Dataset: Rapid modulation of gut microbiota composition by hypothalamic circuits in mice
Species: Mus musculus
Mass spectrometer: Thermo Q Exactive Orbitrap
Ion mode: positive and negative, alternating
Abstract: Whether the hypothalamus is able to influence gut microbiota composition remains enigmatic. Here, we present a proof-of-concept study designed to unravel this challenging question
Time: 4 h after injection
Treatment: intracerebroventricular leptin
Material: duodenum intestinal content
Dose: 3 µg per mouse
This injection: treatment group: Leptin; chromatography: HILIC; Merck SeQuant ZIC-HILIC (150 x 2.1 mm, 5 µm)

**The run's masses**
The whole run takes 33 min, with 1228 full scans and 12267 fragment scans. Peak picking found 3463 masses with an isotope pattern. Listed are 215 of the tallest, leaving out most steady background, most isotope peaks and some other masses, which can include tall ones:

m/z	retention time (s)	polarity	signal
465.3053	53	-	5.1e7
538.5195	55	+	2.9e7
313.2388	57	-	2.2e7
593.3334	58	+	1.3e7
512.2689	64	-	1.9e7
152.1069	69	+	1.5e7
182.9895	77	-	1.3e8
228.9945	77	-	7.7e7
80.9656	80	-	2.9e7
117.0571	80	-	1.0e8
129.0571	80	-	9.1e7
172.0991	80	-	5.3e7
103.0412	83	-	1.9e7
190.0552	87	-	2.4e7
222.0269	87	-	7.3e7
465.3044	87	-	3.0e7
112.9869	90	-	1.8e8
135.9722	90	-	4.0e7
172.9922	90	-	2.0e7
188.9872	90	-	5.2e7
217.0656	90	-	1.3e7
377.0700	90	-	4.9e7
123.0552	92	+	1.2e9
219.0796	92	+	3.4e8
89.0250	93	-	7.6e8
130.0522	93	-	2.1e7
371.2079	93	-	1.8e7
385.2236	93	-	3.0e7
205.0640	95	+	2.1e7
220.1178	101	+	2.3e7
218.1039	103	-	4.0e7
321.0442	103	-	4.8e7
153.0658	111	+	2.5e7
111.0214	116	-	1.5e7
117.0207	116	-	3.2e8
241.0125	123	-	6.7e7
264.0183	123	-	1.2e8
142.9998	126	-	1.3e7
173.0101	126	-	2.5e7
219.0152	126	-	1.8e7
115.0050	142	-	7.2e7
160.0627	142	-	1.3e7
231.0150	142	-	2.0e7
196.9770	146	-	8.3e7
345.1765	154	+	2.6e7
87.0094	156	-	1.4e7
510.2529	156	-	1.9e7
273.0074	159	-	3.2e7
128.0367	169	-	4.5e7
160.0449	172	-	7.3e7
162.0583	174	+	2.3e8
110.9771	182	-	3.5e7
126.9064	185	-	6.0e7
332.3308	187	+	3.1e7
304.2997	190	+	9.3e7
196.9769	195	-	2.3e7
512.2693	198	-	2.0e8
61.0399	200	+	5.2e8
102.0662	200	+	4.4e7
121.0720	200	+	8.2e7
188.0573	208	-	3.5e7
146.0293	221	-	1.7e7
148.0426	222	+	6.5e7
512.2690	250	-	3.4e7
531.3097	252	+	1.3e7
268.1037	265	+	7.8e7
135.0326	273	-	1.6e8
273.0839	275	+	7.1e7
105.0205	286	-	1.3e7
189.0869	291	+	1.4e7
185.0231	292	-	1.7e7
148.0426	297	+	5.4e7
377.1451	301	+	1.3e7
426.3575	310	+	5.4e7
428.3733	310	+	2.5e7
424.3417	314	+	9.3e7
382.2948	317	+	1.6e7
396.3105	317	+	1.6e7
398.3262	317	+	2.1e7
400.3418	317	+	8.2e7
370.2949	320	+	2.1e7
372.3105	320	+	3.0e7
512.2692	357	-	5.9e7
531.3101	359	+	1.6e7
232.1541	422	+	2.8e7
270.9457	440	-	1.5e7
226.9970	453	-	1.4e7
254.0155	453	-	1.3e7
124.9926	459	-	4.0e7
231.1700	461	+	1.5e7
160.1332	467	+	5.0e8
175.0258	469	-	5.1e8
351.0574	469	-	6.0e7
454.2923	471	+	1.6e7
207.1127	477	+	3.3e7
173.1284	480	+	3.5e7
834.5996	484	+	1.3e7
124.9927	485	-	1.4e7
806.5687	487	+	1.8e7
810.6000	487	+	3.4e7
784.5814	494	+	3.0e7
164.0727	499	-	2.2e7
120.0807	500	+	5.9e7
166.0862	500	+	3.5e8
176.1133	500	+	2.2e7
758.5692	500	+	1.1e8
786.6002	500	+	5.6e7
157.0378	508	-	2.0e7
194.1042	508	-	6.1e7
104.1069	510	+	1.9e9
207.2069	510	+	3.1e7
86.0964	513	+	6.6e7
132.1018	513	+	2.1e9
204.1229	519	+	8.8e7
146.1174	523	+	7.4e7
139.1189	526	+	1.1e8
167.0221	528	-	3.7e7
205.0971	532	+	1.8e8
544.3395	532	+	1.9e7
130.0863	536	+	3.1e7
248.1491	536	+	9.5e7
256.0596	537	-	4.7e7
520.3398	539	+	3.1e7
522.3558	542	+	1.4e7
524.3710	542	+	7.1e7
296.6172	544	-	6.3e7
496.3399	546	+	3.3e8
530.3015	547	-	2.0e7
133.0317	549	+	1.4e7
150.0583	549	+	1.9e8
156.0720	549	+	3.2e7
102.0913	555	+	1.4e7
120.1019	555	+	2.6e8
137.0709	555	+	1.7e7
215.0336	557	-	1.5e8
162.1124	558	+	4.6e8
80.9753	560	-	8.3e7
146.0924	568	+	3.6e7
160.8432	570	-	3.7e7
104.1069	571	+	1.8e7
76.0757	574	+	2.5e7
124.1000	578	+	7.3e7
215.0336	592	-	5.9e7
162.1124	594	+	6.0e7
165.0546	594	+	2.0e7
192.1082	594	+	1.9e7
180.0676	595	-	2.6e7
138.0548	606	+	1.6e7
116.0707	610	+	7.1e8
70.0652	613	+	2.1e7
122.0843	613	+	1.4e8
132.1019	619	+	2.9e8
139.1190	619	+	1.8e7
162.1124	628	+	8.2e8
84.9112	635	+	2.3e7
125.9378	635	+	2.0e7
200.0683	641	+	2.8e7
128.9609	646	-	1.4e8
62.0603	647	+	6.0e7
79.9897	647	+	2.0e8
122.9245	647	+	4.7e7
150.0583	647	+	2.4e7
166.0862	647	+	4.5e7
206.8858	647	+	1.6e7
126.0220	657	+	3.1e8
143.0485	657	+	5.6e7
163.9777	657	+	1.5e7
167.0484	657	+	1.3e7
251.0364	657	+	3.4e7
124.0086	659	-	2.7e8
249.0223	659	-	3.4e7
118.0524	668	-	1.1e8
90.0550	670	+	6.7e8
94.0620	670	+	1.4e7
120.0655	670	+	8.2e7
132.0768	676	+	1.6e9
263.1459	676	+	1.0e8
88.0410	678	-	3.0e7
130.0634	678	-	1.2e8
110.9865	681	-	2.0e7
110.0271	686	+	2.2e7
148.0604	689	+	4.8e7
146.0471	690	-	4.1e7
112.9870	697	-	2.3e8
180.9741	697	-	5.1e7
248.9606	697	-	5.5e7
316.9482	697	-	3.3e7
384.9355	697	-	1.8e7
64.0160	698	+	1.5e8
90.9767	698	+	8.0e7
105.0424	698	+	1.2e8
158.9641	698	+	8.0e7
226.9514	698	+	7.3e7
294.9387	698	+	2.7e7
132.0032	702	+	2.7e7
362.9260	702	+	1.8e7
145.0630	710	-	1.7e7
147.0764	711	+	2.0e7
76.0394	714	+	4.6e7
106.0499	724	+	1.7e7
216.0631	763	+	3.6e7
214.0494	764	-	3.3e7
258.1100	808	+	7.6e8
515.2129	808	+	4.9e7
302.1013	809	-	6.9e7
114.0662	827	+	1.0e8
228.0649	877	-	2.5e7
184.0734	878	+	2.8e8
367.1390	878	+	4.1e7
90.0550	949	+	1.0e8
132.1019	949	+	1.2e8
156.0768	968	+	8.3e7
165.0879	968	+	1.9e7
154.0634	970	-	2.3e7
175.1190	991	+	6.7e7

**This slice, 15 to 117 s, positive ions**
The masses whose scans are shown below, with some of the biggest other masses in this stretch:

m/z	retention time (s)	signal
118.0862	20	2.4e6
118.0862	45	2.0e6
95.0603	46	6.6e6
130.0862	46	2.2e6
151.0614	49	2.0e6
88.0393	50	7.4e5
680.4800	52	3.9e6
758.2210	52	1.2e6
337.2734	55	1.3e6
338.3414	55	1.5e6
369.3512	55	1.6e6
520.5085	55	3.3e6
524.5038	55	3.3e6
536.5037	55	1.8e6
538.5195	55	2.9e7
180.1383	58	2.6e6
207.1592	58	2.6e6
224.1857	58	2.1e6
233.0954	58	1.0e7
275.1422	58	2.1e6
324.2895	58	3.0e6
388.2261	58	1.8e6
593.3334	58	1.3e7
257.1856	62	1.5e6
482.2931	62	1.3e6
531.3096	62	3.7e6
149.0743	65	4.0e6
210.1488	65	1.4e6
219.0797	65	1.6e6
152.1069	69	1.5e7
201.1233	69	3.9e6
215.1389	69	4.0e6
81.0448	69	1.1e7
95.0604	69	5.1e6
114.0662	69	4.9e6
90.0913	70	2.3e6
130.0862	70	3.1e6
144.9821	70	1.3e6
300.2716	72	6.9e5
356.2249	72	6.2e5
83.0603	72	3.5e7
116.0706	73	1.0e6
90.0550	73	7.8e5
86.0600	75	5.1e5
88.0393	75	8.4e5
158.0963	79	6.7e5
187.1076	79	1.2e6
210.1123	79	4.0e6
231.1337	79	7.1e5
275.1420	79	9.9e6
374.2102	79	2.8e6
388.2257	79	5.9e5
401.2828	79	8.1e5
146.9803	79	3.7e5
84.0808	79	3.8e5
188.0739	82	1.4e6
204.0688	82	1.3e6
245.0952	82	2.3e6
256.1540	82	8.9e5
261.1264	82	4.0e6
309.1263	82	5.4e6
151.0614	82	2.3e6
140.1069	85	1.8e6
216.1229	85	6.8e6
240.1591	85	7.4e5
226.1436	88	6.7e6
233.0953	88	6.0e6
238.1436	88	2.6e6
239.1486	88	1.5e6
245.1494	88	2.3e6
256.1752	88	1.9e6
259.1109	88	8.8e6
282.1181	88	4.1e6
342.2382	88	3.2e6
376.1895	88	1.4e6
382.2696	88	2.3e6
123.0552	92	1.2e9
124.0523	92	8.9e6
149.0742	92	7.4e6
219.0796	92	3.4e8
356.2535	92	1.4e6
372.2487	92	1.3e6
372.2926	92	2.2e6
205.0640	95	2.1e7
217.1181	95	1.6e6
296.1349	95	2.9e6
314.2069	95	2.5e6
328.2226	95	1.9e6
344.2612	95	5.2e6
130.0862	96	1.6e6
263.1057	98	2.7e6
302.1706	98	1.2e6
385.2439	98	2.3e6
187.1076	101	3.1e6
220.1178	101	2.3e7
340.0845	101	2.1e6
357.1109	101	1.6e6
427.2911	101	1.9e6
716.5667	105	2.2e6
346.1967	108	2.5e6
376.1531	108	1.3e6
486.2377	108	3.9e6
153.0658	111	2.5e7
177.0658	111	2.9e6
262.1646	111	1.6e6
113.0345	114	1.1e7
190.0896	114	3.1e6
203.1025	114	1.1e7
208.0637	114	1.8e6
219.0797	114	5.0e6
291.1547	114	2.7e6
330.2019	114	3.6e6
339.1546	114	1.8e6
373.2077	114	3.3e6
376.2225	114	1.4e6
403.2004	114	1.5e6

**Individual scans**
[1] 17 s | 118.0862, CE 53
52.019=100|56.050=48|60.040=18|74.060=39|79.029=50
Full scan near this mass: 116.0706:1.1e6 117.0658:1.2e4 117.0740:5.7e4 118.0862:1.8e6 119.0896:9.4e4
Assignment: Composition C5H12NO2+; not identified further. Confidence 1.00.
Peaks: 52.019 C3H2N+ | 56.050 C3H6N+ loss of C2H6O2 | 74.060 C3H8NO+ loss of C2H4O

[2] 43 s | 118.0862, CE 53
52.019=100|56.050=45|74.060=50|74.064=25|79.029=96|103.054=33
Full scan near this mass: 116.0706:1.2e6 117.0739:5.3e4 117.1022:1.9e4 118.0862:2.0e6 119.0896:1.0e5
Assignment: Composition C5H12NO2+; not identified further. Confidence 0.99.
Peaks: 52.019 C3H2N+ | 56.050 C3H6N+ loss of C2H6O2 | 74.060 C3H8NO+ loss of C2H4O

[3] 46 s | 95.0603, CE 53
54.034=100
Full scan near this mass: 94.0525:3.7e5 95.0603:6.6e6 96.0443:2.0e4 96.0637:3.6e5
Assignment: Composition C5H7N2+; not identified further. Confidence 1.00.
Peaks: 54.034 C3H4N+ loss of C2H3N

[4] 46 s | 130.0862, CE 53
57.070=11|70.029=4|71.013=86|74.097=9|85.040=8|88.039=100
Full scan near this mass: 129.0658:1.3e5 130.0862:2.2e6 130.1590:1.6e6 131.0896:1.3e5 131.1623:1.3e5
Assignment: Likely formula C6H11NO2 ([M+H]+, ion C6H12NO2+). Confidence 0.95.
Structure candidates for C6H11NO2 [M+H]+, most likely first: CC(C)NC(=O)C=CO (in silico), p=9% | 3-propoxyprop-2-enamide, CCCOC=CC(N)=O, p=3% | 3-hydroxy-N-propylprop-2-enamide, CCCNC(=O)C=CO, p=3% | none of these, p=85%
Peaks: 57.070 C4H9+ loss of C2H3NO2 | 70.029 C3H4NO+ loss of C3H8O | 71.013 C3H3O2+ loss of C3H9N | 74.097 C4H12N+ loss of C2O2 | 88.039 C3H6NO2+ loss of C3H6

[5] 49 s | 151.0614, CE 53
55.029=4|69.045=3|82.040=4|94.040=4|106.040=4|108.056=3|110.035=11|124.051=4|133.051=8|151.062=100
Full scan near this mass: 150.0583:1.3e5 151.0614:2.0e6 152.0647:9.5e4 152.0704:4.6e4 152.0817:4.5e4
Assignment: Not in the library, but it fragments like Hypoxanthine (O=c1[nH]cnc2[nH]cnc12) offset by +14.0157 = +CH2. Likely C6H6N4O, observed as [M+H]+. The link is tentative.
Peaks: 55.029 C2H3N2+ loss of C4H4N2O | 69.045 C3H5N2+ loss of C3H2N2O | 82.040 C3H4N3+ loss of C3H3NO | 94.040 C4H4N3+ loss of C2H3NO | 106.040 C5H4N3+ loss of CH3NO | 108.056 C5H6N3+ loss of HNCO | 110.035 C4H4N3O+ loss of C2H3N | 124.051 C5H6N3O+ loss of HCN | 133.051 C6H5N4+ loss of H2O | 151.062 C6H7N4O+ (precursor)

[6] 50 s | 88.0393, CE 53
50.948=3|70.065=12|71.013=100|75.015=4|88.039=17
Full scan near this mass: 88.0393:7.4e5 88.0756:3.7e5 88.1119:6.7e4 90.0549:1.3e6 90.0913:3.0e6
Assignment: Composition C3H6NO2+; not identified further. Confidence 1.00.
Peaks: 71.013 C3H3O2+ loss of NH3 | 88.039 C3H6NO2+ (precursor)

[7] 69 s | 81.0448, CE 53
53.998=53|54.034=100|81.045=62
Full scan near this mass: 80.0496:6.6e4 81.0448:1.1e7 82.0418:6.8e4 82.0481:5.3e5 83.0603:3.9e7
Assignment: Likely formula C4H4N2 ([M+H]+, ion C4H5N2+). Confidence 0.86.
Structure candidates for C4H4N2 [M+H]+, most likely first: Pyrimidine, c1cncnc1, p=23% | Pyridazine, c1ccnnc1, p=15% | Pyrazine, c1cnccn1, p=6% | cyclobut-3-ene-1,2-diimine, N=c1ccc1=N, p=5% | none of these, p=51%
Peaks: 54.034 C3H4N+ loss of HCN | 81.045 C4H5N2+ (precursor)

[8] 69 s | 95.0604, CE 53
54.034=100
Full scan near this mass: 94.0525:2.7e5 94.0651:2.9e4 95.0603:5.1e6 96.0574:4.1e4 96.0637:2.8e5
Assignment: Composition C5H7N2+; not identified further. Confidence 1.00.
Peaks: 54.034 C3H4N+ loss of C2H3N

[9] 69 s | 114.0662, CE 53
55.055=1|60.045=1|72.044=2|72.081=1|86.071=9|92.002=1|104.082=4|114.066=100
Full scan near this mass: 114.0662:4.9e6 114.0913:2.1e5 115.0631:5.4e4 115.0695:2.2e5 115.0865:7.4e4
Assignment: Composition C4H8N3O+; not identified further. Confidence 1.00.
Structure candidates, most likely first: Creatinine, Cn1cc(O)nc1N as [M+H]+, p=14% | Creatine, CN(CC(=O)O)C(=N)N as [M+H-H2O]+, p=12% | none of these, p=74%
Peaks: 60.045 C2H6NO+ loss of C2H2N2 | 72.044 C3H6NO+ loss of CH2N2 | 86.071 C3H8N3+ loss of CO | 114.066 C4H8N3O+ (precursor)

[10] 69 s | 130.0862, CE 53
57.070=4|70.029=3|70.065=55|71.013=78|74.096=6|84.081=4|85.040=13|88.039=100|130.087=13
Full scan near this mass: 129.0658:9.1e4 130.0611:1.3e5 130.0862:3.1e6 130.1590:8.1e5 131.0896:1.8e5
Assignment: Composition C6H12NO2+; not identified further. Confidence 1.00.
Peaks: 57.070 C4H9+ loss of C2H3NO2 | 70.065 C4H8N+ loss of C2H4O2 | 71.013 C3H3O2+ loss of C3H9N | 74.096 C4H12N+ loss of C2O2 | 84.081 C5H10N+ loss of CH2O2 | 88.039 C3H6NO2+ loss of C3H6 | 130.087 C6H12NO2+ (precursor)

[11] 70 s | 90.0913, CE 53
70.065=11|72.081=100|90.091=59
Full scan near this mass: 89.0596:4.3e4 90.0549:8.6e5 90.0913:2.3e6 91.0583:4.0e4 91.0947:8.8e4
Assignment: [M+H]+ of C4H11NO, probably Dimethylethanolamine, CN(C)CCO. Confidence 0.77.
Structure candidates for C4H11NO [M+H]+, most likely first: Dimethylethanolamine, CN(C)CCO, p=77% | none of these, p=23%
Peaks: 72.081 C4H10N+ loss of H2O | 90.091 C4H12NO+ (precursor)

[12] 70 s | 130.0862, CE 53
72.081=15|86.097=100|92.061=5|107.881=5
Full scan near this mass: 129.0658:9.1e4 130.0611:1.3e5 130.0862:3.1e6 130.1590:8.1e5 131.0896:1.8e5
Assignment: Composition C6H12NO2+; not identified further. Confidence 0.99.
Peaks: 72.081 C4H10N+ loss of C2H2O2 | 86.097 C5H12N+ loss of CO2

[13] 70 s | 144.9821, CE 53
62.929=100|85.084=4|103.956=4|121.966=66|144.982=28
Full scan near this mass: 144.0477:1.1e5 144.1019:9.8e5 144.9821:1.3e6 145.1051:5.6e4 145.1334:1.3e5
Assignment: Likely inorganic or metal-containing ion. Confidence 0.80.

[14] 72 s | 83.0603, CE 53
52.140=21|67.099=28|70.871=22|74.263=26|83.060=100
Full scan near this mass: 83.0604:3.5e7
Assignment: Ion formula probably C4H7N2+. A better scan would help confirm this.

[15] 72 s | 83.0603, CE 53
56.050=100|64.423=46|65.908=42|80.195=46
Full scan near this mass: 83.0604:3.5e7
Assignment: Composition C4H7N2+; not identified further. A better scan would help confirm this. Much of the strong signal is not assigned to this ion.

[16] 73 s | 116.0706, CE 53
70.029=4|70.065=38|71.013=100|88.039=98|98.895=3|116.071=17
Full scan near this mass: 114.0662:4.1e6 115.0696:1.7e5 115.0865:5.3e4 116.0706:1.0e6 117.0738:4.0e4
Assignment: Likely formula C5H9NO2 ([M+H]+, ion C5H10NO2+). Confidence 0.97.
Peaks: 70.065 C4H8N+ loss of CH2O2 | 71.013 C3H3O2+ loss of C2H7N | 88.039 C3H6NO2+ loss of C2H4 | 116.071 C5H10NO2+ (precursor)

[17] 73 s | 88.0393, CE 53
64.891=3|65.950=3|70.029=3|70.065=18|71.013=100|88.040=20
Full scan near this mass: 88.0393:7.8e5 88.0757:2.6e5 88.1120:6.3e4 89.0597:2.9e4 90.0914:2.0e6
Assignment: Composition C3H6NO2+; not identified further. Confidence 1.00.
Peaks: 71.013 C3H3O2+ loss of NH3 | 88.040 C3H6NO2+ (precursor)

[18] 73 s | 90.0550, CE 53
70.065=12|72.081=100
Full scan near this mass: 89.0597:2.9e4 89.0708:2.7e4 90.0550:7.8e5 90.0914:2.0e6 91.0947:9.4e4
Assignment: Composition C3H8NO2+; not identified further. Much of the strong signal is not assigned to this ion. The spectrum may be mixed.

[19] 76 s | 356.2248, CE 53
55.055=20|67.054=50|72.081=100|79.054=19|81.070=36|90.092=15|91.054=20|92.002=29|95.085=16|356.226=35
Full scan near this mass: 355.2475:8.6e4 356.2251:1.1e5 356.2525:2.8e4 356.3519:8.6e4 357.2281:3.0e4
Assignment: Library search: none. Tentative formulas, best first: C19H34NO3S+, score 0.39. Small ions: 95.085 C7H11+, 91.054 C7H7+, 90.092 C4H12NO+, 81.070 C6H9+, 79.054 C6H7+, 72.081 C4H10N+, 67.054 C5H7+, 55.055 C4H7+. Often a marker: 91.054 (benzyl or tropylium); isomers are possible. The spectrum may be mixed.

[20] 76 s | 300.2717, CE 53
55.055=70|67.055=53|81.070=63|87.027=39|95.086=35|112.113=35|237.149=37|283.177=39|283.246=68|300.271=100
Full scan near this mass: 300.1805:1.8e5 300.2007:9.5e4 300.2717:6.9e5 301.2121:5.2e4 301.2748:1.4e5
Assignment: Likely formula C18H37NS ([M+H]+, ion C18H38NS+). A better scan would help confirm this. Confidence 0.84.
Peaks: 55.055 C4H7+ | 67.055 C5H7+ | 81.070 C6H9+ | 87.027 C4H7S+ | 95.086 C7H11+ | 112.113 C7H14N+ | 283.246 C18H35S+ loss of NH3 | 300.271 C18H38NS+ (precursor)

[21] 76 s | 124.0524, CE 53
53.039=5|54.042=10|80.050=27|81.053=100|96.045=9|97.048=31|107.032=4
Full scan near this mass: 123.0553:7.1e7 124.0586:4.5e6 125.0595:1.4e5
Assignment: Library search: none. Formula: undetermined. Small ions: 96.045 C5H6NO+, 80.050 C5H6N+. The spectrum may be mixed.

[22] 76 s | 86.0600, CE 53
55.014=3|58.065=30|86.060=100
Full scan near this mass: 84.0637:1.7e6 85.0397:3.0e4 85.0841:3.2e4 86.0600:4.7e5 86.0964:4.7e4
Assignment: Composition C4H8NO+; not identified further. A better scan would help confirm this. Confidence 0.97.
Peaks: 58.065 C3H8N+ loss of CO | 86.060 C4H8NO+ (precursor)

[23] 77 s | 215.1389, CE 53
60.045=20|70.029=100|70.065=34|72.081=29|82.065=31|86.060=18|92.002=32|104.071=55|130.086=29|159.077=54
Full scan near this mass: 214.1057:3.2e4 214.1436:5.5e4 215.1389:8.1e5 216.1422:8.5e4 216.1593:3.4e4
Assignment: Likely formula C10H18N2O3 ([M+H]+, ion C10H19N2O3+). Confidence 0.82.
Peaks: 60.045 C2H6NO+ | 70.029 C3H4NO+ | 70.065 C4H8N+ | 72.081 C4H10N+ | 82.065 C5H8N+ | 86.060 C4H8NO+ | 104.071 C4H10NO2+ | 130.086 C6H12NO2+ loss of C4H7NO | 159.077 C6H11N2O3+ loss of C4H8

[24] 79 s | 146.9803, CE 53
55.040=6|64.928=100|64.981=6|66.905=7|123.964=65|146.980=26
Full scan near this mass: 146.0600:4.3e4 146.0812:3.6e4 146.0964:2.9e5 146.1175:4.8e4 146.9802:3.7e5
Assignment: Likely inorganic or metal-containing ion. Confidence 0.65.

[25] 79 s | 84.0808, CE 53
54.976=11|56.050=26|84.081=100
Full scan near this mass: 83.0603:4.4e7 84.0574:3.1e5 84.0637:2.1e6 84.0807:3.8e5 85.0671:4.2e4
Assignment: Likely formula C5H9N ([M+H]+, ion C5H10N+). A better scan would help confirm this. Confidence 0.81. The spectrum may be mixed.
Peaks: 56.050 C3H6N+ loss of C2H4 | 84.081 C5H10N+ (precursor)

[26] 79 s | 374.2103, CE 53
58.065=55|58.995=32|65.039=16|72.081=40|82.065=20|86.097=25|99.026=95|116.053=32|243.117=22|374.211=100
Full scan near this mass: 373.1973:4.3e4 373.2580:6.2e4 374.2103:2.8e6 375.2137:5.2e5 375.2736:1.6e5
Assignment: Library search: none. Tentative formulas, best first: C17H32N3O4S+, score 0.57. If right, neutral C17H31N3O4S, [M+H]+. Under C17H32N3O4S+: assigned ions: 243.117 C11H19N2O2S+, 116.053 C5H10NS+, 99.026 C5H7S+, 86.097 C5H12N+, 82.065 C5H8N+, 72.081 C4H10N+, 65.039 C5H5+, 58.995 C2H3S+, 58.065 C3H8N+.

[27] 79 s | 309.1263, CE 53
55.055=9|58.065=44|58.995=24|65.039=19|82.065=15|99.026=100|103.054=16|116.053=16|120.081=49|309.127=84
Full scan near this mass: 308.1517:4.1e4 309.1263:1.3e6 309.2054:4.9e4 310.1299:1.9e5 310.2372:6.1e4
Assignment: Likely formula C15H20N2O3S ([M+H]+, ion C15H21N2O3S+). Confidence 0.84. Likely class: Carboxylic acids and derivatives.
Structure candidates for C15H20N2O3S [M+H]+, most likely first: CC1(C)NC(C(=O)NC(Cc2ccccc2)C(=O)O)CS1 (in silico), p=20% | none of these, p=80%
Peaks: 55.055 C4H7+ | 58.065 C3H8N+ | 58.995 C2H3S+ | 65.039 C5H5+ | 82.065 C5H8N+ | 99.026 C5H7S+ | 103.054 C8H7+ | 116.053 C5H10NS+ | 120.081 C8H10N+ | 309.127 C15H21N2O3S+ (precursor)

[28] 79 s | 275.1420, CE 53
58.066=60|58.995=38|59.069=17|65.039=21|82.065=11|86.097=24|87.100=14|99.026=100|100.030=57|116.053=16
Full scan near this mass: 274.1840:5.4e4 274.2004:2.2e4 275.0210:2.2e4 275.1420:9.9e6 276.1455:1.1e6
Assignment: Ion formula probably C12H23N2O3S+. Confidence 0.54.
Peaks: 58.066 C3H8N+ | 58.995 C2H3S+ | 65.039 C5H5+ | 82.065 C5H8N+ | 86.097 C5H12N+ | 99.026 C5H7S+ | 116.053 C5H10NS+

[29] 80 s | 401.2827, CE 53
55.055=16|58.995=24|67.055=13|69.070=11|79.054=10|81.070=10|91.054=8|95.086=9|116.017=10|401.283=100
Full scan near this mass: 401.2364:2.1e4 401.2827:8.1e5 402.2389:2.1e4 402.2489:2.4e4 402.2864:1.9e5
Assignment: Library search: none. Tentative formulas, best first: C21H41N2O3S+, score 0.49. Small ions: 95.086 C7H11+, 91.054 C7H7+, 81.070 C6H9+, 79.054 C6H7+, 69.070 C5H9+, 67.055 C5H7+, 55.055 C4H7+. Often a marker: 91.054 (benzyl or tropylium); isomers are possible.

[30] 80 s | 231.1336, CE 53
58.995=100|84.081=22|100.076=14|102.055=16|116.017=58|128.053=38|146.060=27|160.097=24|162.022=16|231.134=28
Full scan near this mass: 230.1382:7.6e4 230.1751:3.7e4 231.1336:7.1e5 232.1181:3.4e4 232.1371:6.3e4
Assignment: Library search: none. Formula: undetermined. Small ions: 160.097 C7H14NO3+, 102.055 C4H8NO2+, 100.076 C5H10NO+, 84.081 C5H10N+. Often a marker: 84.081 (lysine or pipecolate immonium); isomers are possible.

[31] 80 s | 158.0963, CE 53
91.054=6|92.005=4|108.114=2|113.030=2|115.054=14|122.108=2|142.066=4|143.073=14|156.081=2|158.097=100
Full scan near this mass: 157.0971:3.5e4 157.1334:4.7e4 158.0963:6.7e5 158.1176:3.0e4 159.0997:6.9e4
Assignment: Likely formula C11H11N ([M+H]+, ion C11H12N+). Confidence 0.85.
Structure candidates for C11H11N [M+H]+, most likely first: 2,6-Dimethylquinoline, Cc1ccc2nc(C)ccc2c1, p=14% | 2,4-dimethylquinoline, Cc1cc(C)c2ccccc2n1, p=8% | 2,7-dimethylquinoline, Cc1ccc2ccc(C)nc2c1, p=6% | 2,8-dimethylquinoline, Cc1ccc2cccc(C)c2n1, p=5% | none of these, p=67%
Peaks: 91.054 C7H7+ loss of C4H5N | 115.054 C9H7+ loss of C2H5N | 142.066 C10H8N+ loss of CH4 | 143.073 C10H9N+• | 158.097 C11H12N+ (precursor)

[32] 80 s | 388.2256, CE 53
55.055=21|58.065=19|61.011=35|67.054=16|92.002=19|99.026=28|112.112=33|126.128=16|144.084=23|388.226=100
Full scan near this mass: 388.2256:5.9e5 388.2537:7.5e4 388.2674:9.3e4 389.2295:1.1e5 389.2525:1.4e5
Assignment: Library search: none. Formula: undetermined. Small ions: 126.128 C8H16N+, 112.112 C7H14N+, 67.054 C5H7+, 58.065 C3H8N+, 55.055 C4H7+.

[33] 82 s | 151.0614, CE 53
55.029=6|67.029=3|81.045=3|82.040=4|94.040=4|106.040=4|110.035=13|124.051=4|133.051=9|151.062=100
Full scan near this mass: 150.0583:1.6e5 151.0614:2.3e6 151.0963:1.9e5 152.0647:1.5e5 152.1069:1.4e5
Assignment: Level 3: related to the [M+H]+ ion of Hypoxanthine, O=c1[nH]cnc2[nH]cnc12, with +CH2 (+14.0157 Da). Formula C6H6N4O, [M+H]+. The link is tentative.
Peaks: 55.029 C2H3N2+ loss of C4H4N2O | 67.029 C3H3N2+ loss of C3H4N2O | 81.045 C4H5N2+ loss of C2H2N2O | 82.040 C3H4N3+ loss of C3H3NO | 94.040 C4H4N3+ loss of C2H3NO | 106.040 C5H4N3+ loss of CH3NO | 110.035 C4H4N3O+ loss of C2H3N | 124.051 C5H6N3O+ loss of HCN | 133.051 C6H5N4+ loss of H2O | 151.062 C6H7N4O+ (precursor)

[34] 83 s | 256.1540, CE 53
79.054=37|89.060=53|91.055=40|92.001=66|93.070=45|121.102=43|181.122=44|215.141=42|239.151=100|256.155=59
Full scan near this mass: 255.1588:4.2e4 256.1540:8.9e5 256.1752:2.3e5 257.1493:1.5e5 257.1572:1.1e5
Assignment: Composition C13H22NO4+; not identified further. Another ion of the same compound would help confirm this. Confidence 0.91.
Peaks: 79.054 C6H7+ | 89.060 C4H9O2+ | 91.055 C7H7+ | 93.070 C7H9+ | 121.102 C9H13+ | 181.122 C11H17O2+ loss of C2H5NO2 | 239.151 C13H21NO3+• | 256.155 C13H22NO4+ (precursor)

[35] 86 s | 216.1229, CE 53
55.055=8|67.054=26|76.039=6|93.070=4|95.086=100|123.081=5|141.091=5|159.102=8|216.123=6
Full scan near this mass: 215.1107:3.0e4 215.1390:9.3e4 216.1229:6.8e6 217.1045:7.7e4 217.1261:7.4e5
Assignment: Composition C10H18NO4+; not identified further. Confidence 1.00.
Peaks: 55.055 C4H7+ | 67.054 C5H7+ | 76.039 C2H6NO2+ | 93.070 C7H9+ | 95.086 C7H11+ | 123.081 C8H11O+ loss of C2H7NO3 | 141.091 C8H13O2+ loss of C2H5NO2 | 159.102 C8H15O3+ loss of C2H3NO | 216.123 C10H18NO4+ (precursor)

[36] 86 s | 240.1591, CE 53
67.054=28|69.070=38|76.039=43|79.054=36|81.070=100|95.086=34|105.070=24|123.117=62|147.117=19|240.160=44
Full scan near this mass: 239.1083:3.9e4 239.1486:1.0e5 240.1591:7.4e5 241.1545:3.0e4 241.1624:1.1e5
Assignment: Likely formula C13H21NO3 ([M+H]+, ion C13H22NO3+). Confidence 0.73. Likely class: Carboxylic acids and derivatives.
Structure candidates for C13H21NO3 [M+H]+, most likely first: CC(C)=CCCC(C)=CCC(=O)NCC(=O)O (in silico), p=10% | C=C(C)C(CC=C(C)C)CC(=O)NCC(=O)O (in silico), p=4% | none of these, p=86%
Peaks: 67.054 C5H7+ | 69.070 C5H9+ | 76.039 C2H6NO2+ | 79.054 C6H7+ | 81.070 C6H9+ | 95.086 C7H11+ | 105.070 C8H9+ | 123.117 C9H15+ | 147.117 C11H15+ loss of C2H7NO3 | 240.160 C13H22NO3+ (precursor)

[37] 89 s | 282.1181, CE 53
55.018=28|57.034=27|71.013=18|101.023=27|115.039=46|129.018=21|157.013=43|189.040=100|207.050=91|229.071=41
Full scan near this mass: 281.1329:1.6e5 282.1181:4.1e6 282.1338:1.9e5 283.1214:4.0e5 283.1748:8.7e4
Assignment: Likely formula C10H16O8 ([M+NH4]+, ion C10H20NO8+). Confidence 0.98.
Peaks: 55.018 C3H3O+ | 57.034 C3H5O+ | 71.013 C3H3O2+ | 101.023 C4H5O3+ | 115.039 C5H7O3+ | 129.018 C5H5O4+ | 189.040 C7H9O6+ | 207.050 C7H11O7+ loss of C3H9NO | 229.071 C10H13O6+ loss of 2 H2O + NH3

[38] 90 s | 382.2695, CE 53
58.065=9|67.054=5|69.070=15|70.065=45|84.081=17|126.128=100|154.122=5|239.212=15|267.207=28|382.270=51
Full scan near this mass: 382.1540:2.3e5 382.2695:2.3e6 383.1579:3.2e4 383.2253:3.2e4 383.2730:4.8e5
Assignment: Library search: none. Tentative formulas, best first: C20H36N3O4+, score 0.84. If right, neutral C20H35N3O4, [M+H]+. Under C20H36N3O4+: peaks explained: 267.207 C15H27N2O2+, 239.212 C14H27N2O+, 154.122 C9H16NO+, 126.128 C8H16N+, 84.081 C5H10N+, 70.065 C4H8N+, 69.070 C5H9+, 67.054 C5H7+, 58.065 C3H8N+.

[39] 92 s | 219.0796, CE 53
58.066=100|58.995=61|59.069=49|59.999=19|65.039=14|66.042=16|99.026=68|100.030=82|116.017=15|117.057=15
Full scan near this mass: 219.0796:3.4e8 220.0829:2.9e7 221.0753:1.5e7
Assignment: Likely formula C8H14N2O3S ([M+H]+, ion C8H15N2O3S+). Confidence 0.95. Likely class: Carboxylic acids and derivatives.
Structure candidates for C8H14N2O3S [M+H]+, most likely first: CC1(C)NC(C(=O)NCC(=O)O)CS1 (in silico), p=12% | CCC1NC(C(=O)NCC(=O)O)CS1 (in silico), p=5% | none of these, p=83%
Peaks: 58.066 C3H8N+ | 58.995 C2H3S+ | 65.039 C5H5+ | 99.026 C5H7S+ | 116.017 C4H6NOS+ | 117.057 C8H7N+•

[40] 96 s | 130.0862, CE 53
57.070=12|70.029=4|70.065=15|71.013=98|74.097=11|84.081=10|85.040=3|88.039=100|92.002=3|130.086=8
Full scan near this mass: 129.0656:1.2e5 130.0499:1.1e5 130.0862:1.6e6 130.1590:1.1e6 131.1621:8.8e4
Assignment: Likely formula C6H11NO2 ([M+H]+, ion C6H12NO2+). Confidence 0.95.
Structure candidates for C6H11NO2 [M+H]+, most likely first: CC(C)NC(=O)C=CO (in silico), p=9% | 3-propoxyprop-2-enamide, CCCOC=CC(N)=O, p=3% | 3-hydroxy-N-propylprop-2-enamide, CCCNC(=O)C=CO, p=3% | none of these, p=85%
Peaks: 57.070 C4H9+ loss of C2H3NO2 | 70.065 C4H8N+ loss of C2H4O2 | 71.013 C3H3O2+ loss of C3H9N | 74.097 C4H12N+ loss of C2O2 | 84.081 C5H10N+ loss of CH2O2 | 88.039 C3H6NO2+ loss of C3H6 | 130.086 C6H12NO2+ (precursor)

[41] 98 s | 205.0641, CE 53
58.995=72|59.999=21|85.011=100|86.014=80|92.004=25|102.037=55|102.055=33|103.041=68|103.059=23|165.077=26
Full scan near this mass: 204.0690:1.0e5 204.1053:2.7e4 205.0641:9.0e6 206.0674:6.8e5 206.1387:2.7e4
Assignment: Composition C7H13N2O3S+; not identified further. Confidence 0.92. Likely class: Carboxylic acids and derivatives.
Structure candidates for C7H12N2O3S [M+H]+, most likely first: C=CSCC(N)C(=O)NCC(=O)O (in silico), p=14% | 2-[(2-methyl-1,3-thiazolidine-4-carbonyl)amino]acetic acid, CC1NC(C(=O)NCC(=O)O)CS1, p=3% | none of these, p=83%
Peaks: 58.995 C2H3S+ | 85.011 C4H5S+ | 102.037 C4H8NS+ | 102.055 C4H8NO2+ | 103.041 C7H5N+•

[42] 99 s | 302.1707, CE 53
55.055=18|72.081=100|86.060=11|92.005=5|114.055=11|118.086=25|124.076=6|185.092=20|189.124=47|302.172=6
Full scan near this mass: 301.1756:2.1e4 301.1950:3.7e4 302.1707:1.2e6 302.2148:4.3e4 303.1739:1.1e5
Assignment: Likely formula C13H23N3O5 ([M+H]+, ion C13H24N3O5+). Confidence 0.97.
Structure candidates for C13H23N3O5 [M+H]+, most likely first: CC(=O)NC(C)C(=O)NC(C)C(=O)NC(C(=O)O)C(C)C (in silico), p=14% | none of these, p=86%
Peaks: 55.055 C4H7+ | 72.081 C4H10N+ | 86.060 C4H8NO+ | 114.055 C5H8NO2+ | 118.086 C5H12NO2+ | 124.076 C7H10NO+ | 185.092 C8H13N2O3+ | 189.124 C8H17N2O3+ | 302.172 C13H24N3O5+ (precursor)

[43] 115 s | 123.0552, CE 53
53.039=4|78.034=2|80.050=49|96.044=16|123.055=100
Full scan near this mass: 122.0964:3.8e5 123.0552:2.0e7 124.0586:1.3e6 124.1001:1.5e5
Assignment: Putatively Nicotinamide (C6H6N2O, [M+H]+): NC(=O)c1cccnc1. (Pyridines and derivatives).
Peaks: 53.039 C4H5+ loss of C2H2N2O | 78.034 C5H4N+ loss of CH3NO | 80.050 C5H6N+ loss of HNCO | 96.044 C5H6NO+ loss of HCN | 123.055 C6H7N2O+ (precursor)

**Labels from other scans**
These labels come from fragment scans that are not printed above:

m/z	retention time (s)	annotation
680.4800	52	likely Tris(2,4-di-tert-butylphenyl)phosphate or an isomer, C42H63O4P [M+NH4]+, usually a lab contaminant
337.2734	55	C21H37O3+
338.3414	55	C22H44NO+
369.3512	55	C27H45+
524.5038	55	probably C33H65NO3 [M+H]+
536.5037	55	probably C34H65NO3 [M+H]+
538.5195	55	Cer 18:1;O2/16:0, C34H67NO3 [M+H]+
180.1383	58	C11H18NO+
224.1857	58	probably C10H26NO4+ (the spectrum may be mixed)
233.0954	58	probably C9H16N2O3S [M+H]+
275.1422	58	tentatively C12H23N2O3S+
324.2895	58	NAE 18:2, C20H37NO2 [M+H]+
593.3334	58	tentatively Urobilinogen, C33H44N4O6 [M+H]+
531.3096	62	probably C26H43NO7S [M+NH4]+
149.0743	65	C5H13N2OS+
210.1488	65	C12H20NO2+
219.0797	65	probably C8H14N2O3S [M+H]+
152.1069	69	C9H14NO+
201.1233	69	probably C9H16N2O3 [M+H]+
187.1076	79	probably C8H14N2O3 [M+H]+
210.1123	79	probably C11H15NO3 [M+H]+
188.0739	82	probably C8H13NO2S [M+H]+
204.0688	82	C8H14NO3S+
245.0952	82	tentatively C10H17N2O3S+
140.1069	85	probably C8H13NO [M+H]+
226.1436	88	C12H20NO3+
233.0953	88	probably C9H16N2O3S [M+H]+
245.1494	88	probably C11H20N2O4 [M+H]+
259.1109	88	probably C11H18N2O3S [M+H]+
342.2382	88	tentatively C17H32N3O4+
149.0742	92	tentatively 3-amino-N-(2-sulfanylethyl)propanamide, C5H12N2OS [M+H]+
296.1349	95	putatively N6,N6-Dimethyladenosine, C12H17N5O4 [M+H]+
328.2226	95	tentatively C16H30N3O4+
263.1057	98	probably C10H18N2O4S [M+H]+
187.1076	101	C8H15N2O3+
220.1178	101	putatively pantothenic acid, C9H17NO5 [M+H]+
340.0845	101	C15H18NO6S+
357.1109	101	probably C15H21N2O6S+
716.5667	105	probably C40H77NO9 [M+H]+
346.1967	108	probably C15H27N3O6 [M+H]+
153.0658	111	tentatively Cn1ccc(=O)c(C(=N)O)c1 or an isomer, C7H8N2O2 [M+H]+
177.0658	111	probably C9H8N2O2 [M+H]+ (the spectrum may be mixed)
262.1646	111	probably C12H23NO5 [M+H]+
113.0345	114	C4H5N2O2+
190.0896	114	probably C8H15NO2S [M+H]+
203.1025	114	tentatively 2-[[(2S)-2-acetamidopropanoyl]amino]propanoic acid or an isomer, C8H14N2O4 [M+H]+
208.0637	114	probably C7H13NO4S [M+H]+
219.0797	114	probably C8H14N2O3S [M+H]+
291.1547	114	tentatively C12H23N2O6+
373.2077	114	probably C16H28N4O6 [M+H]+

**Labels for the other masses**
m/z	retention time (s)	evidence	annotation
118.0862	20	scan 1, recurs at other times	C5H12NO2+ (perhaps background, or a peak's tail)
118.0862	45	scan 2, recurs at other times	C5H12NO2+ (perhaps background, or a peak's tail)
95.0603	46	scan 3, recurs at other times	C5H7N2+ (perhaps background, or a peak's tail)
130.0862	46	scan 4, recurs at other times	probably C6H11NO2 [M+H]+ (perhaps background, or a peak's tail)
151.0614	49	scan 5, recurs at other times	probably C6H6N4O [M+H]+ (perhaps background, or a peak's tail)
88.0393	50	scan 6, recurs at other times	C3H6NO2+ (perhaps background, or a peak's tail)
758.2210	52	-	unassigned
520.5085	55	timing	probably [M+H-H2O]+ of the molecule that gives 538.5195 (Cer 18:1;O2/16:0)
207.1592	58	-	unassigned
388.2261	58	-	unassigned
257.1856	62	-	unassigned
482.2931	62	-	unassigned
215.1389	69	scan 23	probably C10H18N2O3 [M+H]+
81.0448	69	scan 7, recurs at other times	probably C4H4N2 [M+H]+ (perhaps background, or a peak's tail)
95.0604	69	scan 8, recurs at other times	C5H7N2+ (perhaps background, or a peak's tail)
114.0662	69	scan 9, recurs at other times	C4H8N3O+ (perhaps background, or a peak's tail)
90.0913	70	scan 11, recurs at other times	likely Dimethylethanolamine, C4H11NO [M+H]+ (perhaps background, or a peak's tail)
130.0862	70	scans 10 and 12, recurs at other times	C6H12NO2+ (perhaps background, or a peak's tail)
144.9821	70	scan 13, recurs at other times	probably an inorganic or metal-containing ion (perhaps background, or a peak's tail)
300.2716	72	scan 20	probably C18H37NS [M+H]+
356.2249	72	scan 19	unassigned
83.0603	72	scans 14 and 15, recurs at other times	tentatively C4H7N2+ (perhaps background, or a peak's tail)
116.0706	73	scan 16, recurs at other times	probably C5H9NO2 [M+H]+ (perhaps background, or a peak's tail)
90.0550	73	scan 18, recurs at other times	probably C3H8NO2+ (the spectrum may be mixed) (perhaps background, or a peak's tail)
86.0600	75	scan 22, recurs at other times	probably C4H8NO+ (perhaps background, or a peak's tail)
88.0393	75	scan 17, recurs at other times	C3H6NO2+ (perhaps background, or a peak's tail)
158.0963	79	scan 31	probably C11H11N [M+H]+
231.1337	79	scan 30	unassigned
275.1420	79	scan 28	tentatively C12H23N2O3S+
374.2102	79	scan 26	unassigned
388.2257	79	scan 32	unassigned
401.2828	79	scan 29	unassigned
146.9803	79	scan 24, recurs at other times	probably an inorganic or metal-containing ion (perhaps background, or a peak's tail)
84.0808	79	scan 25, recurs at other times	probably C5H9N [M+H]+ (the spectrum may be mixed) (perhaps background, or a peak's tail)
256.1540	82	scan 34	probably C13H22NO4+
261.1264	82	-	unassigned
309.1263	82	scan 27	probably C15H20N2O3S [M+H]+
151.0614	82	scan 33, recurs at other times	probably C6H6N4O [M+H]+ (perhaps background, or a peak's tail)
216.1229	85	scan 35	C10H18NO4+
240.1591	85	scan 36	probably C13H21NO3 [M+H]+
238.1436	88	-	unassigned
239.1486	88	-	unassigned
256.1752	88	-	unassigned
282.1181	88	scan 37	probably C10H16O8 [M+NH4]+
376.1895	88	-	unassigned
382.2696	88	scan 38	unassigned
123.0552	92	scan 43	putatively Nicotinamide, C6H6N2O [M+H]+
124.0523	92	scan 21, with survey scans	probably an isotope peak of 123.0552
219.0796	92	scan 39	probably C8H14N2O3S [M+H]+
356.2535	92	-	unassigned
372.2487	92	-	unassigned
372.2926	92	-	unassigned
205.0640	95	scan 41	C7H13N2O3S+
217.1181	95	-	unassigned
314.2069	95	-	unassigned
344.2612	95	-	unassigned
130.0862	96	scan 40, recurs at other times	probably C6H11NO2 [M+H]+ (perhaps background, or a peak's tail)
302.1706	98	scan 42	probably C13H23N3O5 [M+H]+
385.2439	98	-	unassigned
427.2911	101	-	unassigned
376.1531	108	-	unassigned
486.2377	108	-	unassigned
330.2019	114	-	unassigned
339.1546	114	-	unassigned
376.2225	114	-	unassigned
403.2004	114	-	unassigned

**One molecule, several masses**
- At 55 s, 2 masses probably come from one molecule, Cer 18:1;O2/16:0 (C34H67NO3): 538.5195 [M+H]+ and 520.5085 [M+H-H2O]+.